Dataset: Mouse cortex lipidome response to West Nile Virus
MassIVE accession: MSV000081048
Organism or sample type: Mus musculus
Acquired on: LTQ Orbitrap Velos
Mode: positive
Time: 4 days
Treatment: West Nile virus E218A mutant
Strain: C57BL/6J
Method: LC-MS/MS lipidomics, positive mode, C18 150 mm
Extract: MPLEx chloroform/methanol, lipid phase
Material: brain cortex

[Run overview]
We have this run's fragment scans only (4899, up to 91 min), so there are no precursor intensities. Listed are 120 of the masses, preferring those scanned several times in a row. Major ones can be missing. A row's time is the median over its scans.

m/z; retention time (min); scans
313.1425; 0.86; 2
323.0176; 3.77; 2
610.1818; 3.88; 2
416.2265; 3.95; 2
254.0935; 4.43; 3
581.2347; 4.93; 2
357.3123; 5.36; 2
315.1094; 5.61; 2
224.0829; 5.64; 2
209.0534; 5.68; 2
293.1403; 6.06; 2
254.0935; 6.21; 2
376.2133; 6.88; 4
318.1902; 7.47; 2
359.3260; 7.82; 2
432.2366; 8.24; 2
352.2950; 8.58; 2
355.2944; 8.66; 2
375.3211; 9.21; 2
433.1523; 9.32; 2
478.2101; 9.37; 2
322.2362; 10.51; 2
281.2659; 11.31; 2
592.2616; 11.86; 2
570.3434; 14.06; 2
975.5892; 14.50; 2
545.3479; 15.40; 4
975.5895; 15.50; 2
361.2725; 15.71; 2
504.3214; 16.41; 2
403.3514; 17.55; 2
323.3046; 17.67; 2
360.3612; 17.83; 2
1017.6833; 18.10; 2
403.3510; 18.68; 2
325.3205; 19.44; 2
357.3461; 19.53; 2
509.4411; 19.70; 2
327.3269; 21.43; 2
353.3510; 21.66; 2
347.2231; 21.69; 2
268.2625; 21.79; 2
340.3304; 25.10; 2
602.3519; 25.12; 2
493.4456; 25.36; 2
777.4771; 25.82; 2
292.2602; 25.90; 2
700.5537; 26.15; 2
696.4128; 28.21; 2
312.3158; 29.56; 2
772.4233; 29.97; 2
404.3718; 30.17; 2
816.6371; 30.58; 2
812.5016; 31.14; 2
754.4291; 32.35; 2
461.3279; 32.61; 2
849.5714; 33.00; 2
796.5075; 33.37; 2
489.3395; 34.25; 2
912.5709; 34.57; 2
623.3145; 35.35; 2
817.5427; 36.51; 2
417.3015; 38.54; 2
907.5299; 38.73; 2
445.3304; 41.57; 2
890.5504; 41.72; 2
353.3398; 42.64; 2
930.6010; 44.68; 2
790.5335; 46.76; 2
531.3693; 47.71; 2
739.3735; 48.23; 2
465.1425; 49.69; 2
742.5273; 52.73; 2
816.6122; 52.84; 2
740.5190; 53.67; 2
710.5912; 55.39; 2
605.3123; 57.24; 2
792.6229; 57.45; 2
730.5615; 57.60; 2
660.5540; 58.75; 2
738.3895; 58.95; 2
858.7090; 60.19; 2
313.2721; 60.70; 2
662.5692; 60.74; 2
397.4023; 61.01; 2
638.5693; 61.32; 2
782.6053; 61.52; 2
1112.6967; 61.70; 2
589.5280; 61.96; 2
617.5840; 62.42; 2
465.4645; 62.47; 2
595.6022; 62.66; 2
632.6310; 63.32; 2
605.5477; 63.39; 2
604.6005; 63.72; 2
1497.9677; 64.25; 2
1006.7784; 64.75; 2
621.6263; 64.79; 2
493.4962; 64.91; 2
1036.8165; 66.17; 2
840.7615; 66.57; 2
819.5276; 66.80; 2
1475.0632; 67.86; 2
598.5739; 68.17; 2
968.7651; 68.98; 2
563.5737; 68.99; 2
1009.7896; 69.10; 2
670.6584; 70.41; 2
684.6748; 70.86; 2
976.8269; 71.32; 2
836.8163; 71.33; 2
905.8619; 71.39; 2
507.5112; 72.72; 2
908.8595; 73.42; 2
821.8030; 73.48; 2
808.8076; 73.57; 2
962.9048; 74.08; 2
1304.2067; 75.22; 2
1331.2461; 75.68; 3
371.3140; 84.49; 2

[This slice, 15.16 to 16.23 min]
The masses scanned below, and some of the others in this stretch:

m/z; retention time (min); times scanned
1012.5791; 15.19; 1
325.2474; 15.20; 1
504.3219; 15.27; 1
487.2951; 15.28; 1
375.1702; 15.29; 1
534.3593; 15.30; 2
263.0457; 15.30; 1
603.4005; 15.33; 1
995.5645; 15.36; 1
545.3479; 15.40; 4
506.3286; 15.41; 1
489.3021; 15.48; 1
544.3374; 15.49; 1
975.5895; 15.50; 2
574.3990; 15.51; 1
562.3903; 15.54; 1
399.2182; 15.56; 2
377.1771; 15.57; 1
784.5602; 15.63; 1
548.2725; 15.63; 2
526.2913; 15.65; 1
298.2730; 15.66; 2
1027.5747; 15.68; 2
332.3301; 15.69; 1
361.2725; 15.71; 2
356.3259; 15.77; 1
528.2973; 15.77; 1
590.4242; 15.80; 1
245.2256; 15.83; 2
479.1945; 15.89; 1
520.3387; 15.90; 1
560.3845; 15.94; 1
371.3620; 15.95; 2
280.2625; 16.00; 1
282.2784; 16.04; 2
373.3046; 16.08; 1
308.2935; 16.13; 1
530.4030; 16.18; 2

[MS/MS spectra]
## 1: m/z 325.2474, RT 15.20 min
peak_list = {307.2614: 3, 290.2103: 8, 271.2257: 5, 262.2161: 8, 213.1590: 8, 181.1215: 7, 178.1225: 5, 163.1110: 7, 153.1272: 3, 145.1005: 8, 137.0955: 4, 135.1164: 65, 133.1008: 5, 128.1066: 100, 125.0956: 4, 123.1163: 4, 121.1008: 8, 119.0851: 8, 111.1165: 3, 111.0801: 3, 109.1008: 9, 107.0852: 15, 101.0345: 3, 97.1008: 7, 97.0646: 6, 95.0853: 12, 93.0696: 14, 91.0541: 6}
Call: Ion formula C18H33N2O3+; adduct and structure open. A better scan would help confirm this.
Assigned peaks:
- 91.0541 C7H7+
- 93.0696 C7H9+
- 95.0853 C7H11+
- 97.0646 C6H9O+
- 97.1008 C7H13+
- 107.0852 C8H11+
- 109.1008 C8H13+
- 119.0851 C9H11+
- 121.1008 C9H13+
- 125.0956 C8H13O+
- 128.1066 C7H14NO+ (C11H19NO2 lost)
- 133.1008 C10H13+ (C8H20N2O3 lost)
- 135.1164 C10H15+ (C8H18N2O3 lost)
- 145.1005 C11H13+
- 163.1110 C11H15O+ (C7H18N2O2 lost)
- 178.1225 C11H16NO+ (C7H17NO2 lost)
- 181.1215 C11H17O2+ (C7H16N2O lost)
- 213.1590 C11H21N2O2+ (C7H12O lost)
- 262.2161 C17H28NO+ (CH5NO2 lost)
- 271.2257 C16H31O3+ (C2H2N2 lost)
- 290.2103 C18H28NO2+ (H2O + NH3 lost)

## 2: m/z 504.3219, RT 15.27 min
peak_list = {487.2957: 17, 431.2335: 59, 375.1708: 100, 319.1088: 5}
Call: Best ion formula, uncertain: C29H47NO4P+.
Ranked candidates for C29H43O4P [M+NH4]+:
- 47% CC(C)(C)c1cc2c(c(C(C)(C)C)c1)OP(=O)(O)Oc1c(cc(C(C)(C)C)cc1C(C)(C)C)C2
- 53% something else
Assigned peaks:
- 319.1088 C17H20O4P+ (C12H27N lost)
- 375.1708 C21H28O4P+ (C8H19N lost)
- 431.2335 C25H36O4P+ (C4H11N lost)
- 487.2957 C29H44O4P+ (NH3 lost)

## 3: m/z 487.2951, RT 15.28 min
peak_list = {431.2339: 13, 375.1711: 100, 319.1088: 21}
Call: [M+H]+ of C29H43O4P; best candidate, uncertain: CC(C)(C)c1cc2c(c(C(C)(C)C)c1)OP(=O)(O)Oc1c(cc(C(C)(C)C)cc1C(C)(C)C)C2. Class: Organic phosphoric acids and derivatives.
Ranked candidates for C29H43O4P [M+H]+:
- 54% CC(C)(C)c1cc2c(c(C(C)(C)C)c1)OP(=O)(O)Oc1c(cc(C(C)(C)C)cc1C(C)(C)C)C2
- 4% CC(C)(C)c1ccc2c(C(C)(C)C)c1Cc1c(C(C)(C)C)ccc(c1C(C)(C)C)OP(=O)(O)O2
- 4% COP1(=O)Oc2c(cc(C(C)(C)C)cc2C(C)(C)C)-c2cc(C(C)(C)C)cc(C(C)(C)C)c2O1
- 4% CC(C)(C)c1cc2c(c(C(C)(C)C)c1)Cc1c(cc(C(C)(C)C)cc1C(C)(C)C)OP(=O)(O)O2
- 34% something else
Assigned peaks:
- 319.1088 C17H20O4P+ (C12H24 lost)
- 375.1711 C21H28O4P+ (C8H16 lost)
- 431.2339 C25H36O4P+ (C4H8 lost)

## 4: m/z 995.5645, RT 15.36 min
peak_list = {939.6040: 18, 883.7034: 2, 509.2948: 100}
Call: [2M+Na]+ of C29H43O4P; best candidate, uncertain: CC(C)(C)c1cc2c(c(C(C)(C)C)c1)OP(=O)(O)Oc1c(cc(C(C)(C)C)cc1C(C)(C)C)C2. Another ion of the same compound would help confirm this.

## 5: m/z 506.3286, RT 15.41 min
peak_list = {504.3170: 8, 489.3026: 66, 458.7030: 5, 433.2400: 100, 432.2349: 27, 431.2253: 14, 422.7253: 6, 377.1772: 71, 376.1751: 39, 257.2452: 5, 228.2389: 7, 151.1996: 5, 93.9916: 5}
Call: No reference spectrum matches. No formula scored well. Precursor loses NH3 to 489.3026.

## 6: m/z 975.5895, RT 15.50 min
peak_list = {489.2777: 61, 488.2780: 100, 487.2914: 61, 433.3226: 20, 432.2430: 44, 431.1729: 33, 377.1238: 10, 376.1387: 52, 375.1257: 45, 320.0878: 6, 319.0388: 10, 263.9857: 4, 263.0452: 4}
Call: Best ion formula, uncertain: C58H87O8P2+. The selected precursor is its M+2 isotope peak.

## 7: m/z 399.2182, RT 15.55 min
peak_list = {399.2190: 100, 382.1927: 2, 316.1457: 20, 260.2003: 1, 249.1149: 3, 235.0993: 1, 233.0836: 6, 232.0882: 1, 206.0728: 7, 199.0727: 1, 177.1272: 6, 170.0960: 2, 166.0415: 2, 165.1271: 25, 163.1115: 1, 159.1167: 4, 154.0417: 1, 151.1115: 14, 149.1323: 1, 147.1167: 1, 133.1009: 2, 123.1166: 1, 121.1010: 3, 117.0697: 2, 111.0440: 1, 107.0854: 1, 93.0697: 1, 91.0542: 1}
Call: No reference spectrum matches. Ranked ion formulas (unconfirmed): C24H32ClN2O+, score 0.77. If right, neutral C24H31ClN2O, [M+H]+. Under C24H32ClN2O+: fragments: 382.1927 C24H29ClNO+, 316.1457 C19H23ClNO+, 260.2003 C17H26NO+, 249.1149 C14H18ClN2+, 233.0836 C13H14ClN2+, 232.0882 C14H15ClN+, 206.0728 C12H13ClN+, 177.1272 C12H17O+, 170.0960 C12H12N+, 166.0415 C9H9ClN+, 165.1271 C11H17O+, 163.1115 C11H15O+, 159.1167 C12H15+, 151.1115 C10H15O+, 147.1167 C11H15+, 133.1009 C10H13+, 123.1166 C9H15+, 121.1010 C9H13+, 117.0697 C9H9+, 107.0854 C8H11+, 93.0697 C7H9+, 91.0542 C7H7+.

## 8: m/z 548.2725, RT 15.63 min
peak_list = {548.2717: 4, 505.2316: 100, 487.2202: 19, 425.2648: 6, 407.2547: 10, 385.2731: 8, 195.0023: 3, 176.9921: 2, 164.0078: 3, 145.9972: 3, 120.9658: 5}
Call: A weak lead: LPE 22:6, C27H44NO7P, [M+Na]+.
Assigned peaks:
- 385.2731 C25H37O3+ (C2H7NNaO4P lost)
- 407.2547 C25H36NaO3+ (C2H8NO4P lost)
- 487.2202 C25H37NaO6P+ (C2H7NO lost)
- 505.2316 C25H39NaO7P+ (C2H5N lost)
- 548.2717 C27H44NNaO7P+ (precursor)

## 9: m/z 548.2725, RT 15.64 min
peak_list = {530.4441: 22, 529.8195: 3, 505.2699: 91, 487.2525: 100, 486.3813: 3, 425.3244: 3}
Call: Ion formula C27H44NNaO7P+; adduct and structure open. A better scan would help confirm this.

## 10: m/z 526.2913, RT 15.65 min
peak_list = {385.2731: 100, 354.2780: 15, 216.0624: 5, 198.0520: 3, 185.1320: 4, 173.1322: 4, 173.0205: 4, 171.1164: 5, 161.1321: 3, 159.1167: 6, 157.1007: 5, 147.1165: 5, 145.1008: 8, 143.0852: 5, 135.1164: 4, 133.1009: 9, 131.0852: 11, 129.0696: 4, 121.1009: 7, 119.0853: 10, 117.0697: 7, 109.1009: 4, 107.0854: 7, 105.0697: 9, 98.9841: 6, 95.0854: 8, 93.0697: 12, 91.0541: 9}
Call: Appears at about the same time as scan 8, and the two masses fit one molecule, C27H44NO7P, as [M+Na]+ there and [M+H]+ here. Level 3: LPE 22:6 | C27H44NO7P | [M+H]+.
Assigned peaks:
- 91.0541 C7H7+
- 93.0697 C7H9+
- 95.0854 C7H11+
- 98.9841 H4O4P+
- 105.0697 C8H9+
- 107.0854 C8H11+
- 117.0697 C9H9+
- 119.0853 C9H11+
- 121.1009 C9H13+
- 129.0696 C10H9+
- 131.0852 C10H11+
- 133.1009 C10H13+
- 135.1164 C10H15+
- 143.0852 C11H11+
- 145.1008 C11H13+
- 147.1165 C11H15+
- 157.1007 C12H13+
- 159.1167 C12H15+
- 171.1164 C13H15+
- 216.0624 C5H15NO6P+
- 354.2780 C24H36NO+ (C3H9O6P lost)
- 385.2731 C25H37O3+ (C2H8NO4P lost)

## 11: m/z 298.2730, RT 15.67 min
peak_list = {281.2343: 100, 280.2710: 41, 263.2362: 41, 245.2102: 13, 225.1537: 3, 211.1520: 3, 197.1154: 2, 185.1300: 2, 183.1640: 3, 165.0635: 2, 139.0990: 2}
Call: Best ion formula, uncertain: C18H36NO2+. A better scan would help confirm this.

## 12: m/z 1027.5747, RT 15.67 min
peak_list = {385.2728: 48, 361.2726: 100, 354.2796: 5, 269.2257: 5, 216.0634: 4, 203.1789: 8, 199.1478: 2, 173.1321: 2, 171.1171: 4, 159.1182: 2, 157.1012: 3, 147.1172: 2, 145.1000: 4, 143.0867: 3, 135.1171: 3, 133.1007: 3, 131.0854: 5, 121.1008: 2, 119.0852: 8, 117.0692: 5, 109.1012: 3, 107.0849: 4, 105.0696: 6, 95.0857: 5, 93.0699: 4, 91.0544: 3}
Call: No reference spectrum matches. No formula scored well. Small ions: 131.0854 C10H11+, 119.0852 C9H11+, 105.0696 C8H9+, 95.0857 C7H11+.

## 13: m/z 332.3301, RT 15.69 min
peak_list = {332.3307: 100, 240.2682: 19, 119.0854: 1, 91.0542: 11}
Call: Tentatively Benzyl-dimethyl-tetradecylammonium, CCCCCCCCCCCCCC[N+](C)(C)Cc1ccccc1 or a related isomer (C23H42N, [M]+).
Assigned peaks:
- 91.0542 C7H7+
- 119.0854 C9H11+
- 240.2682 C16H34N+ (C7H8 lost)
- 332.3307 C23H42N+ (precursor)

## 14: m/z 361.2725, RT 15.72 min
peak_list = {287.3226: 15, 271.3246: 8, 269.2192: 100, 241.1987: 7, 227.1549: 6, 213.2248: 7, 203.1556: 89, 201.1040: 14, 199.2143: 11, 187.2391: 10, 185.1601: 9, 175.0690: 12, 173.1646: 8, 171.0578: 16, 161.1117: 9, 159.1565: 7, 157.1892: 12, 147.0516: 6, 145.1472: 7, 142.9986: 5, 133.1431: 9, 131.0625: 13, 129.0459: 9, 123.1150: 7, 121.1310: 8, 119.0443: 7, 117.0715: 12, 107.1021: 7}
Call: Ion formula C23H37O3+; adduct and structure open. A better scan would help confirm this. Some main peaks are unassigned, so the spectrum may be mixed.

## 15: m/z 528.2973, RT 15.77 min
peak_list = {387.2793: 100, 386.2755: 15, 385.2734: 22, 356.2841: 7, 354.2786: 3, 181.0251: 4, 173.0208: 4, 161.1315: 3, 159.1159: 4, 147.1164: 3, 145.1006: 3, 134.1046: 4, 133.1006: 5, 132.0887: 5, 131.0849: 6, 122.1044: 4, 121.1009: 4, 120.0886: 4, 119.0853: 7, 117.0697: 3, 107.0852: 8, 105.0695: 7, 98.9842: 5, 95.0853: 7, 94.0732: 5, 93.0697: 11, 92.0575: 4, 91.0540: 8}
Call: Best ion formula, uncertain: C27H45NO7P+. The selected precursor is its M+2 isotope peak.

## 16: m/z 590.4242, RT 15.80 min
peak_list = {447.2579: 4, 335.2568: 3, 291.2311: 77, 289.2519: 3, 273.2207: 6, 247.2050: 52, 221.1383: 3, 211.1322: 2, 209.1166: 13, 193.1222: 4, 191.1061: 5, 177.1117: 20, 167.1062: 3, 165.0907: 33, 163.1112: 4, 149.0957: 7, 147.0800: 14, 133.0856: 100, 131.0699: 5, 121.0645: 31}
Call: Tentatively CCCCCCCCCc1ccc(OCCOCCOCCOCCOCCOCCOCCOCCO)cc1 or a related isomer (C31H56O9, [M+NH4]+).
Ranked candidates for C31H56O9 [M+NH4]+:
- 32% CCCCCCCCCc1ccc(OCCOCCOCCOCCOCCOCCOCCOCCO)cc1
- 6% CCCCCCC(C)(C)c1ccc(OCCOCCOCCOCCOCCOCCOCCOCCO)cc1
- 4% CCC(C)CCC(CC)c1ccc(OCCOCCOCCOCCOCCOCCOCCOCCO)cc1
- 4% CCCCC(CCCC)c1ccc(OCCOCCOCCOCCOCCOCCOCCOCCO)cc1
- 3% CCCCCC(C)(CC)c1ccc(OCCOCCOCCOCCOCCOCCOCCOCCO)cc1
- 51% something else
Assigned peaks:
- 121.0645 C8H9O+
- 131.0699 C6H11O3+
- 147.0800 C10H11O+
- 149.0957 C10H13O+
- 165.0907 C10H13O2+
- 191.1061 C12H15O2+
- 209.1166 C12H17O3+
- 247.2050 C17H27O+
- 273.2207 C19H29O+
- 291.2311 C19H31O2+

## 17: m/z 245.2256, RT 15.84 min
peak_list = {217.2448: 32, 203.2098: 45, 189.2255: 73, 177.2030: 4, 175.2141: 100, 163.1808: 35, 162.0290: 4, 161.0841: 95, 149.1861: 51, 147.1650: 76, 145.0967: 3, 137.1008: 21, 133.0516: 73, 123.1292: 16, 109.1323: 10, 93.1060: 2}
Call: Ion formula C18H29+; adduct and structure open. A better scan would help confirm this. Some main peaks are unassigned, so the spectrum may be mixed.

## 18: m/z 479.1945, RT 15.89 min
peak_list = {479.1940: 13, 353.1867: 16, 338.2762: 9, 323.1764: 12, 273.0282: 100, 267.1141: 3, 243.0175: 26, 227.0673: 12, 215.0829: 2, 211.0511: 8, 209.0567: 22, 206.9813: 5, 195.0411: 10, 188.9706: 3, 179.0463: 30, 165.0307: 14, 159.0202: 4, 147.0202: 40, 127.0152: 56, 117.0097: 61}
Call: Ion C21H37O8P2+, likely [M+H]+ of C21H36O8P2; structure open.
Ranked candidates for C21H36O8P2 [M+H]+:
- 13% COP(=O)(OC)OCC1(CO)COP(Oc2ccc(C(C)(C)C)cc2C(C)(C)C)OC1 (in silico)
- 87% something else
Assigned peaks:
- 127.0152 C2H8O4P+
- 147.0202 C5H8O3P+
- 159.0202 C6H8O3P+
- 165.0307 C5H10O4P+
- 179.0463 C6H12O4P+
- 195.0411 C6H12O5P+
- 206.9813 C2H9O7P2+
- 209.0567 C7H14O5P+
- 211.0511 C10H12O3P+
- 243.0175 C6H13O6P2+
- 273.0282 C7H15O7P2+
- 323.1764 C18H28O3P+ (C3H9O5P lost)
- 353.1867 C19H30O4P+ (C2H7O4P lost)
- 479.1940 C21H37O8P2+ (precursor)

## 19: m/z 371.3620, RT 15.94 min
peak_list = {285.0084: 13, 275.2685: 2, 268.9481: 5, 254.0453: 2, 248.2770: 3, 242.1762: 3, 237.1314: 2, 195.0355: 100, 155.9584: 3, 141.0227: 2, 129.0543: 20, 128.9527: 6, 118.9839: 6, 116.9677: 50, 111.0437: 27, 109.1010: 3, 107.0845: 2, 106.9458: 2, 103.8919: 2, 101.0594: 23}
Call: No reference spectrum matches. No formula scored well. Small ions: 129.0543 C6H9O3+, 111.0437 C6H7O2+, 101.0594 C5H9O2+.

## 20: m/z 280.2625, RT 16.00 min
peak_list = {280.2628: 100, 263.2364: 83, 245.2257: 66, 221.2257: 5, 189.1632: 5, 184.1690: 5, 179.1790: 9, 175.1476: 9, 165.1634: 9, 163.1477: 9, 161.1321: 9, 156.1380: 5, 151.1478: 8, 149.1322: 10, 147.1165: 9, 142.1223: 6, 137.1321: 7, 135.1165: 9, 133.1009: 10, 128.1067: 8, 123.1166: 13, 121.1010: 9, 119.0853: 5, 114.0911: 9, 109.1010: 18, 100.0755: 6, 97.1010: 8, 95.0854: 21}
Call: A weak lead: FA 18:2 amide, C18H33NO, [M+H]+.
Assigned peaks:
- 95.0854 C7H11+ (C11H23NO lost)
- 97.1010 C7H13+ (C11H21NO lost)
- 100.0755 C5H10NO+ (C13H24 lost)
- 109.1010 C8H13+ (C10H21NO lost)
- 114.0911 C6H12NO+ (C12H22 lost)
- 119.0853 C9H11+
- 121.1010 C9H13+ (C9H21NO lost)
- 123.1166 C9H15+ (C9H19NO lost)
- 128.1067 C7H14NO+ (C11H20 lost)
- 133.1009 C10H13+
- 135.1165 C10H15+ (C8H19NO lost)
- 137.1321 C10H17+ (C8H17NO lost)
- 142.1223 C8H16NO+ (C10H18 lost)
- 147.1165 C11H15+
- 149.1322 C11H17+ (C7H17NO lost)
- 151.1478 C11H19+ (C7H15NO lost)
- 156.1380 C9H18NO+ (C9H16 lost)
- 163.1477 C12H19+ (C6H15NO lost)
- 165.1634 C12H21+ (C6H13NO lost)
- 179.1790 C13H23+ (C5H11NO lost)
- 184.1690 C11H22NO+ (C7H12 lost)
- 221.2257 C16H29+ (C2H5NO lost)
- 245.2257 C18H29+ (H2O + NH3 lost)
- 263.2364 C18H31O+ (NH3 lost)
- 280.2628 C18H34NO+ (precursor)

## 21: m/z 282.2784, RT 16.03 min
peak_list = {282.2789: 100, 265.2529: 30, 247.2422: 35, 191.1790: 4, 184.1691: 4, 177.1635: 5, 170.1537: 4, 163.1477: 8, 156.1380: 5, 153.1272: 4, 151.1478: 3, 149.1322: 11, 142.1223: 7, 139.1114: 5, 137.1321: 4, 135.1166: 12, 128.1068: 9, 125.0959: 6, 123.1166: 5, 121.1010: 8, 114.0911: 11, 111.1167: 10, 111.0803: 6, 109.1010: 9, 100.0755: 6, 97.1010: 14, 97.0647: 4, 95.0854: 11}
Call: A weak lead: FA 18:1 amide, C18H35NO, [M+H]+.
Assigned peaks:
- 95.0854 C7H11+ (C11H25NO lost)
- 97.0647 C6H9O+ (C12H27N lost)
- 97.1010 C7H13+ (C11H23NO lost)
- 100.0755 C5H10NO+ (C13H26 lost)
- 109.1010 C8H13+ (C10H23NO lost)
- 111.0803 C7H11O+ (C11H25N lost)
- 111.1167 C8H15+ (C10H21NO lost)
- 114.0911 C6H12NO+ (C12H24 lost)
- 121.1010 C9H13+
- 123.1166 C9H15+ (C9H21NO lost)
- 125.0959 C8H13O+ (C10H23N lost)
- 128.1068 C7H14NO+ (C11H22 lost)
- 135.1166 C10H15+
- 137.1321 C10H17+ (C8H19NO lost)
- 139.1114 C9H15O+ (C9H21N lost)
- 142.1223 C8H16NO+ (C10H20 lost)
- 149.1322 C11H17+
- 151.1478 C11H19+ (C7H17NO lost)
- 153.1272 C10H17O+ (C8H19N lost)
- 156.1380 C9H18NO+ (C9H18 lost)
- 170.1537 C10H20NO+ (C8H16 lost)
- 184.1691 C11H22NO+ (C7H14 lost)
- 247.2422 C18H31+ (H2O + NH3 lost)
- 265.2529 C18H33O+ (NH3 lost)
- 282.2789 C18H36NO+ (precursor)

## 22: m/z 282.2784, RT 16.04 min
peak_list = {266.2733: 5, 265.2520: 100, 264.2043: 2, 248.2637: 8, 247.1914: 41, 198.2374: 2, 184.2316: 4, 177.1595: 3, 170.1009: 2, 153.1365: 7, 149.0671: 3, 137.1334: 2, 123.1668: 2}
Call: Best ion formula, uncertain: C18H36NO+.
Assigned peaks:
- 265.2520 C18H33O+ (NH3 lost)

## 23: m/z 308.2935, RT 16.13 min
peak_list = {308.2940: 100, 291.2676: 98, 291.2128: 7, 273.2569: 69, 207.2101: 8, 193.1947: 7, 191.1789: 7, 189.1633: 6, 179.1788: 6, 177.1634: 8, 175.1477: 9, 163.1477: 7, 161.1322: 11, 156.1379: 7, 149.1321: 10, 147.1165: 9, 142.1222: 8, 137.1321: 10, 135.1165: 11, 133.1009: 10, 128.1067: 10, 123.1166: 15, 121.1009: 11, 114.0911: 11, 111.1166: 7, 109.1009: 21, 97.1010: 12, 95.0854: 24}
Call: Probably FA 20:2 amide, C20H37NO, as [M+H]+.
Assigned peaks:
- 95.0854 C7H11+
- 97.1010 C7H13+
- 109.1009 C8H13+ (C12H25NO lost)
- 111.1166 C8H15+ (C12H23NO lost)
- 114.0911 C6H12NO+ (C14H26 lost)
- 121.1009 C9H13+ (C11H25NO lost)
- 123.1166 C9H15+ (C11H23NO lost)
- 128.1067 C7H14NO+ (C13H24 lost)
- 133.1009 C10H13+
- 135.1165 C10H15+ (C10H23NO lost)
- 137.1321 C10H17+ (C10H21NO lost)
- 142.1222 C8H16NO+ (C12H22 lost)
- 147.1165 C11H15+
- 149.1321 C11H17+ (C9H21NO lost)
- 156.1379 C9H18NO+ (C11H20 lost)
- 161.1322 C12H17+
- 163.1477 C12H19+ (C8H19NO lost)
- 177.1634 C13H21+ (C7H17NO lost)
- 179.1788 C13H23+ (C7H15NO lost)
- 191.1789 C14H23+ (C6H15NO lost)
- 193.1947 C14H25+ (C6H13NO lost)
- 207.2101 C15H27+ (C5H11NO lost)
- 273.2569 C20H33+ (H2O + NH3 lost)
- 291.2676 C20H35O+ (NH3 lost)
- 308.2940 C20H38NO+ (precursor)

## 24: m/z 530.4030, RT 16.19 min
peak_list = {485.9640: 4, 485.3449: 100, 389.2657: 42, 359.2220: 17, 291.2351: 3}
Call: Best ion formula, uncertain: C29H56NO7+. A better scan would help confirm this.
Assigned peaks:
- 485.3449 C27H49O7+ (C2H7N lost)

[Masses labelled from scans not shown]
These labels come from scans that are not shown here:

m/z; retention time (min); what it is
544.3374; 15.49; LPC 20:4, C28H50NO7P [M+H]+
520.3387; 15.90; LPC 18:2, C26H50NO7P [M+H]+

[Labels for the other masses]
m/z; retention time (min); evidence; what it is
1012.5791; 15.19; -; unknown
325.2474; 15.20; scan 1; probably C18H33N2O3+
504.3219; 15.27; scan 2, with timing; probably [M+NH4]+ of the molecule that gives 487.2951 (C29H43O4P), usually a lab contaminant
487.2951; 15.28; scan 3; tentatively CC(C)(C)c1cc2c(c(C(C)(C)C)c1)OP(=O)(O)Oc1c(cc(C(C)(C)C)cc1C(C)(C)C)C2, C29H43O4P [M+H]+, usually a lab contaminant
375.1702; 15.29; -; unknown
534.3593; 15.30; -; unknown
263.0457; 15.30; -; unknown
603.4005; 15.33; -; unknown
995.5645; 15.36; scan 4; tentatively CC(C)(C)c1cc2c(c(C(C)(C)C)c1)OP(=O)(O)Oc1c(cc(C(C)(C)C)cc1C(C)(C)C)C2, C29H43O4P [2M+Na]+, usually a lab contaminant
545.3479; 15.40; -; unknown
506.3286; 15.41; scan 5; unknown
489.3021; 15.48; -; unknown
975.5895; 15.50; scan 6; perhaps an isotope peak of C58H87O8P2+
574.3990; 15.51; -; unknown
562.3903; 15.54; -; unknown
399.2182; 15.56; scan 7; unknown
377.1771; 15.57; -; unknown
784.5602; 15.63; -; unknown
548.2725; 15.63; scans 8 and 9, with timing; probably [M+Na]+ of the molecule that gives 526.2913 (LPE 22:6)
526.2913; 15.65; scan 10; LPE 22:6, C27H44NO7P [M+H]+
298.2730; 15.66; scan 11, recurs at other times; tentatively C18H36NO2+ (perhaps background, or a peak's tail)
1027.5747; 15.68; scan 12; unknown
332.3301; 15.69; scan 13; tentatively Benzyl-dimethyl-tetradecylammonium or an isomer, C23H42N [M]+, usually a lab contaminant
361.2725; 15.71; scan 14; probably C23H37O3+ (the spectrum may be mixed)
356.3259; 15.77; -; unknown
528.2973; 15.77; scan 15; perhaps an isotope peak of C27H45NO7P+
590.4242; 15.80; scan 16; tentatively CCCCCCCCCc1ccc(OCCOCCOCCOCCOCCOCCOCCOCCO)cc1 or an isomer, C31H56O9 [M+NH4]+, usually a lab contaminant
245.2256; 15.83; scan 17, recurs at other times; probably C18H29+ (the spectrum may be mixed) (perhaps background, or a peak's tail)
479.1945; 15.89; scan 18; probably C21H36O8P2 [M+H]+
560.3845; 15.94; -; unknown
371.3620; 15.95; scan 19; unknown
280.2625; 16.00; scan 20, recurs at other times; tentatively FA 18:2 amide, C18H33NO [M+H]+ (perhaps background, or a peak's tail)
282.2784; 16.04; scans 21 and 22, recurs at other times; tentatively FA 18:1 amide, C18H35NO [M+H]+, usually a lab contaminant (perhaps background, or a peak's tail)
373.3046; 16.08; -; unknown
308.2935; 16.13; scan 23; likely FA 20:2 amide, C20H37NO [M+H]+
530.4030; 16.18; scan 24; tentatively C29H56NO7+

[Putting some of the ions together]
- At 15.28 min, 2 masses probably come from one molecule, tentatively CC(C)(C)c1cc2c(c(C(C)(C)C)c1)OP(=O)(O)Oc1c(cc(C(C)(C)C)cc1C(C)(C)C)C2 (C29H43O4P), usually a lab contaminant: 487.2951 [M+H]+ and 504.3219 [M+NH4]+.
- At 15.65 min, 2 masses probably come from one molecule, LPE 22:6 (C27H44NO7P): 526.2913 [M+H]+ and 548.2725 [M+Na]+.